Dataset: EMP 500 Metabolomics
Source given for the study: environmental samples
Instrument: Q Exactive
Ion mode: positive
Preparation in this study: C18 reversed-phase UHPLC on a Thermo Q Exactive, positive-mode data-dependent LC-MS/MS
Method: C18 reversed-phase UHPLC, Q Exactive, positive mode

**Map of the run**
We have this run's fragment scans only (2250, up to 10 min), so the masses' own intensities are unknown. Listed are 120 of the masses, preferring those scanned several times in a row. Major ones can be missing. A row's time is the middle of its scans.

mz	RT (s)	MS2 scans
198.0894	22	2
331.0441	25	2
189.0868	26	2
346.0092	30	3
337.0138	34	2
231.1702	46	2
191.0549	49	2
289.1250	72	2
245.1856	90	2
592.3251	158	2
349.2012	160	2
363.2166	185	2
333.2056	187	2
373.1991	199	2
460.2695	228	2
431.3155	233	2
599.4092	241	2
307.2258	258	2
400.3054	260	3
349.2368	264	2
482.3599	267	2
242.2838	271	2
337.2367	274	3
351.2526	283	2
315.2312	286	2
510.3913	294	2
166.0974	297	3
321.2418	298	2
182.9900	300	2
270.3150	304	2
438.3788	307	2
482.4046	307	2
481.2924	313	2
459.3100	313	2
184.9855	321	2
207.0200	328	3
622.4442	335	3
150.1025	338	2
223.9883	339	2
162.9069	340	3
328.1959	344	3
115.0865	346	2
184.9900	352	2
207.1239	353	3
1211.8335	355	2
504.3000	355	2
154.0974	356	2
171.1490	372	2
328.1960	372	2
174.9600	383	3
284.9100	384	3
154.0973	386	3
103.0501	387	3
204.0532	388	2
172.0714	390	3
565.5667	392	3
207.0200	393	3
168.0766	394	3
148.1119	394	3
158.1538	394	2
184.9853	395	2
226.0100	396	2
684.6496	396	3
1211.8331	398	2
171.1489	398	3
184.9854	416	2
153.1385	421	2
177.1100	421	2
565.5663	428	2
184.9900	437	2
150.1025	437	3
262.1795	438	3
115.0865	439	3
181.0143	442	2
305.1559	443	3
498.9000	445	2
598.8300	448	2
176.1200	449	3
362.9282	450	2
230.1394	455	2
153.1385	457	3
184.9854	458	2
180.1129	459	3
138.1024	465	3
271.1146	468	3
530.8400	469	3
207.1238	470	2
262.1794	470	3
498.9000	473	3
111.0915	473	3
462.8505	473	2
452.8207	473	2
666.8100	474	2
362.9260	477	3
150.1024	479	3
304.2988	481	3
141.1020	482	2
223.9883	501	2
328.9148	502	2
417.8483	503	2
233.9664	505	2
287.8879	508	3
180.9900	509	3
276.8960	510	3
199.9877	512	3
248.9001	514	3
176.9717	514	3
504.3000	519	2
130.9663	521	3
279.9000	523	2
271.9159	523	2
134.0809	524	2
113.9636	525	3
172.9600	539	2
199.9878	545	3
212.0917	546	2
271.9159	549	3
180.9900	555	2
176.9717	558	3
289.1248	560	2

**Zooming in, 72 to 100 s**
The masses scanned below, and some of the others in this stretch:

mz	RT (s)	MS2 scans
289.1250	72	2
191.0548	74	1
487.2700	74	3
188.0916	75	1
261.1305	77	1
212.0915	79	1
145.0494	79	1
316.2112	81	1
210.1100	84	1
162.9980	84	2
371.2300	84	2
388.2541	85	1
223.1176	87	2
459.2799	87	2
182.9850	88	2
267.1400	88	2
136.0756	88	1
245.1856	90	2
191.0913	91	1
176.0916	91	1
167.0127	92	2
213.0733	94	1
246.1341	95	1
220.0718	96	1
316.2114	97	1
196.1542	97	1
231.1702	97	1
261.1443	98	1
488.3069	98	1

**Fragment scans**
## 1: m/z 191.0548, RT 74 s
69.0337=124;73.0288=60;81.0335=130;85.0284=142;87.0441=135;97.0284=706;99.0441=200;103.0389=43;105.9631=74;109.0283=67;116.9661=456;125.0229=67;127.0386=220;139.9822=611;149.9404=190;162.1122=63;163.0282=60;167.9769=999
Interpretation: Ion formula C7H11O6+; adduct and structure open. Much of the strong signal is not assigned to this ion.

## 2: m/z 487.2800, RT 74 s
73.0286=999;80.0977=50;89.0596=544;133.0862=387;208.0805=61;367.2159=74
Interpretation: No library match. Tentative formulas, best first: C27H39N2O6+ 0.53. Assuming C27H39N2O6+: peaks explained: 367.2159 C26H27N2+, 208.0805 C7H14NO6+, 73.0286 C3H5O2+.

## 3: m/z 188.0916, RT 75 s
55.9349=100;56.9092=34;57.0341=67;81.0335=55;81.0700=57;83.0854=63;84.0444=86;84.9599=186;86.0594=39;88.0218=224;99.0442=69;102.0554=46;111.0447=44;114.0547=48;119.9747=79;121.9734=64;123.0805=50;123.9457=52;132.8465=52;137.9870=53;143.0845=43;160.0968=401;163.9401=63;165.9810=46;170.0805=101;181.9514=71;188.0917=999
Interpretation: Peaks explained: 170.0805 C8H12NO3+, 160.0968 C7H14NO3+, 84.0444 C4H6NO+. Likely formula C8H13NO4 ([M+H]+, ion C8H14NO4+).

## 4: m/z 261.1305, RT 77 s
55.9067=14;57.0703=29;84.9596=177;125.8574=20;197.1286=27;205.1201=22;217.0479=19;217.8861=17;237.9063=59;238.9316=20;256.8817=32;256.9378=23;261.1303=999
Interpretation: Ion formula C10H22NaO6+; adduct and structure open. Another ion of the same compound would help confirm this.

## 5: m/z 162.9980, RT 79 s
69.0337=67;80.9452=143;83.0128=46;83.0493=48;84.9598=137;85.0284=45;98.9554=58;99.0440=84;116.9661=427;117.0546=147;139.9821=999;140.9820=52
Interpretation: Likely inorganic or metal-containing ion. This scan alone may not settle the call. (p = 0.78)

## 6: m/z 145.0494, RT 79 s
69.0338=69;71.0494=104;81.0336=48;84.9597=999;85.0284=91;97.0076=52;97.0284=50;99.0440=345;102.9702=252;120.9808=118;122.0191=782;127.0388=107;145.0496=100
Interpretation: Best ion formula, uncertain: C6H9O4+. Much of the strong signal is not assigned to this ion.

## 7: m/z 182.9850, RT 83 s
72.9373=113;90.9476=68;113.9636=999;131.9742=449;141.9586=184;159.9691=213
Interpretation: Likely inorganic or metal-containing ion. (p = 0.80)

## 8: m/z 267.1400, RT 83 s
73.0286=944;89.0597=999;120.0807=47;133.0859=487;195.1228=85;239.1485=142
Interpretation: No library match. Formula: undetermined. By mass alone: 89.0597 C4H9O2+, 73.0286 C3H5O2+. Often a marker: 89.0597 (polyethylene glycol unit); isomers are possible.

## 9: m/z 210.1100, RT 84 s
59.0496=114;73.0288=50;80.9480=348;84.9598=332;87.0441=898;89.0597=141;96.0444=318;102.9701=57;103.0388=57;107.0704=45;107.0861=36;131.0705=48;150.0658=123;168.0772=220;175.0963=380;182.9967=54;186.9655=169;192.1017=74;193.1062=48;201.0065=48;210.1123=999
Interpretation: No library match. Formula: undetermined. By mass alone: 103.0388 C4H7O3+, 89.0597 C4H9O2+, 87.0441 C4H7O2+, 73.0288 C3H5O2+, 59.0496 C3H7O+. Often a marker: 89.0597 (polyethylene glycol unit); isomers are possible.

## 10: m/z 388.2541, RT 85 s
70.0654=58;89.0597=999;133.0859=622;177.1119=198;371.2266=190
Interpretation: [M+NH4]+ of C16H34O9, probably Octaethylene glycol, OCCOCCOCCOCCOCCOCCOCCOCCO. (p = 0.90). Class: Organooxygen compounds.
Candidates for C16H34O9 [M+NH4]+, with the chance of each:
Octaethylene glycol, OCCOCCOCCOCCOCCOCCOCCOCCO (0.90)
none of these (0.10)

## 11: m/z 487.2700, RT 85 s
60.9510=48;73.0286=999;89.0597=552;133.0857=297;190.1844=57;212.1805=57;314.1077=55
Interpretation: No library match. Formula: undetermined. By mass alone: 89.0597 C4H9O2+, 73.0286 C3H5O2+. Often a marker: 89.0597 (polyethylene glycol unit); isomers are possible.

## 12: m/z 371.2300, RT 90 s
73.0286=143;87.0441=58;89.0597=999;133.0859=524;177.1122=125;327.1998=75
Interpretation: Assigned product ions: 327.1998 C14H31O8+, 177.1122 C8H17O4+, 133.0859 C6H13O3+, 89.0597 C4H9O2+, 87.0441 C4H7O2+, 73.0286 C3H5O2+. Likely Octaethylene glycol, OCCOCCOCCOCCOCCOCCOCCOCCO or a close isomer (C16H34O9, [M+H]+). (p = 0.77).
Candidates for C16H34O9 [M+H]+, with the chance of each:
Octaethylene glycol, OCCOCCOCCOCCOCCOCCOCCOCCO (0.46)
none of these (0.54)

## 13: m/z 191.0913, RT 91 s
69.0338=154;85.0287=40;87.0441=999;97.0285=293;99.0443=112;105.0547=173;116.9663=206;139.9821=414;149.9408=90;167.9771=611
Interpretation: Likely formula C8H14O5 ([M+H]+, ion C8H15O5+). (p = 0.86).
Candidates for C8H14O5 [M+H]+, with the chance of each:
CC(O)CC(=O)OC(C)CC(=O)O (0.19)
none of these (0.81)

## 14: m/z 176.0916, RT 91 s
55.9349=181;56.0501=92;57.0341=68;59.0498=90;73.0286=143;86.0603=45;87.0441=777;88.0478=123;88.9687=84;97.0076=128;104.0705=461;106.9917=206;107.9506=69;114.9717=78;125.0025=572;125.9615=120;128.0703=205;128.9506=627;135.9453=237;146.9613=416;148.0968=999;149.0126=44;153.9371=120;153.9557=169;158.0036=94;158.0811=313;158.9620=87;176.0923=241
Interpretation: Assigned ions: 148.0968 C6H14NO3+, 87.0441 C4H7O2+. Best ion formula, uncertain: C7H14NO4+. (p = 0.55)

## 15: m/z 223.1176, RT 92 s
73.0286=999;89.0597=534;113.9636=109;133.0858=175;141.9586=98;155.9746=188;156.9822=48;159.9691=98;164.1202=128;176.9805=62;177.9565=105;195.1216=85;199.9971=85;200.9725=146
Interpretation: Fragments: 195.1216 C8H19O5+, 133.0858 C6H13O3+, 89.0597 C4H9O2+, 73.0286 C3H5O2+. [M+H]+ of C9H18O6; best candidate, uncertain: 2-[2-[2-(2-hydroxyethoxy)ethoxy]ethoxy]ethyl formate, O=COCCOCCOCCOCCO. (p = 0.50). Class: Carboxylic acids and derivatives.
Candidates for C9H18O6 [M+H]+, with the chance of each:
2-[2-[2-(2-hydroxyethoxy)ethoxy]ethoxy]ethyl formate, O=COCCOCCOCCOCCO (0.50)
none of these (0.50)

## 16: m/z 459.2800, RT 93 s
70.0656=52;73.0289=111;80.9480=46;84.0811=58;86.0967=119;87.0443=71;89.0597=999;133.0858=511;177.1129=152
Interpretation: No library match. Tentative formulas, best first: C21H39N4O7+ 0.11. By mass alone: 89.0597 C4H9O2+, 87.0443 C4H7O2+, 86.0967 C5H12N+, 84.0811 C5H10N+, 73.0289 C3H5O2+. Often a marker: 89.0597 (polyethylene glycol unit); isomers are possible.

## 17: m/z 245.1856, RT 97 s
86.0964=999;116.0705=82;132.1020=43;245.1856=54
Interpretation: Likely formula C12H24N2O3 ([M+H]+, ion C12H25N2O3+). (p = 0.98). Class: Carboxylic acids and derivatives.
Candidates for C12H24N2O3 [M+H]+, with the chance of each:
Isoleucylisoleucine, CCC(C)C(N)C(=O)NC(C(=O)O)C(C)CC (0.06)
Leucylleucine, CC(C)CC(N)C(=O)NC(CC(C)C)C(=O)O (0.05)
H-Leu-Ile-OH, CCC(C)C(NC(=O)C(N)CC(C)C)C(=O)O (0.05)
H-Ile-Leu-OH, CCC(C)C(N)C(=O)NC(CC(C)C)C(=O)O (0.04)
none of these (0.80)

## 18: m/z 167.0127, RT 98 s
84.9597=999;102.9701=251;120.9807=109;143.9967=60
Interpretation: Likely inorganic or metal-containing ion. (p = 0.80)

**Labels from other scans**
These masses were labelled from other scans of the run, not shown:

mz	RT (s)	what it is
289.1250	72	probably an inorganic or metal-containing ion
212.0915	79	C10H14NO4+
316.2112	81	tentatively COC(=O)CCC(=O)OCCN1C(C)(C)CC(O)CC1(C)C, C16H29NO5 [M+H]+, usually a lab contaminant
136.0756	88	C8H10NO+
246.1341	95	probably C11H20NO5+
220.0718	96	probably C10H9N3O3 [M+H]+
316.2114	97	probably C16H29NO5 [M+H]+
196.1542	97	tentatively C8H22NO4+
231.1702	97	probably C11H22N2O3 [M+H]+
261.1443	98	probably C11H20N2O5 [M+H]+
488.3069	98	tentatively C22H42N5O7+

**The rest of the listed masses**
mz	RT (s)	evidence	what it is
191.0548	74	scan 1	probably C7H11O6+ (the spectrum may be mixed)
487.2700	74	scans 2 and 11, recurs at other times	no label (perhaps background, or a peak's tail)
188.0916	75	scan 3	probably C8H13NO4 [M+H]+
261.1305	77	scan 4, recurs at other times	probably C10H22NaO6+ (perhaps background, or a peak's tail)
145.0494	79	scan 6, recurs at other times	tentatively C6H9O4+ (the spectrum may be mixed) (perhaps background, or a peak's tail)
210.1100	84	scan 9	no label
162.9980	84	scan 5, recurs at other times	probably an inorganic or metal-containing ion (perhaps background, or a peak's tail)
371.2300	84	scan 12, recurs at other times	likely Octaethylene glycol or an isomer, C16H34O9 [M+H]+, usually a lab contaminant (perhaps background, or a peak's tail)
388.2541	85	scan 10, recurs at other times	likely Octaethylene glycol, C16H34O9 [M+NH4]+, usually a lab contaminant (perhaps background, or a peak's tail)
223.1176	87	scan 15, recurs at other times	tentatively 2-[2-[2-(2-hydroxyethoxy)ethoxy]ethoxy]ethyl formate, C9H18O6 [M+H]+, usually a lab contaminant (perhaps background, or a peak's tail)
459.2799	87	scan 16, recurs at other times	no label (perhaps background, or a peak's tail)
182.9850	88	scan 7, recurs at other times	probably an inorganic or metal-containing ion (perhaps background, or a peak's tail)
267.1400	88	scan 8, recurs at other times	no label (perhaps background, or a peak's tail)
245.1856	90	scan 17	probably C12H24N2O3 [M+H]+
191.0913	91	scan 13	probably C8H14O5 [M+H]+
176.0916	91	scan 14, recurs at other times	tentatively C7H14NO4+ (perhaps background, or a peak's tail)
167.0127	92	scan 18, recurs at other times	probably an inorganic or metal-containing ion (perhaps background, or a peak's tail)
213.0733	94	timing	probably [M+Na]+ of the molecule that gives 191.0913 (C8H14O5)

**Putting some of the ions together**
- At 91 s, 2 masses probably come from one molecule, C8H14O5: 191.0913 [M+H]+ and 213.0733 [M+Na]+.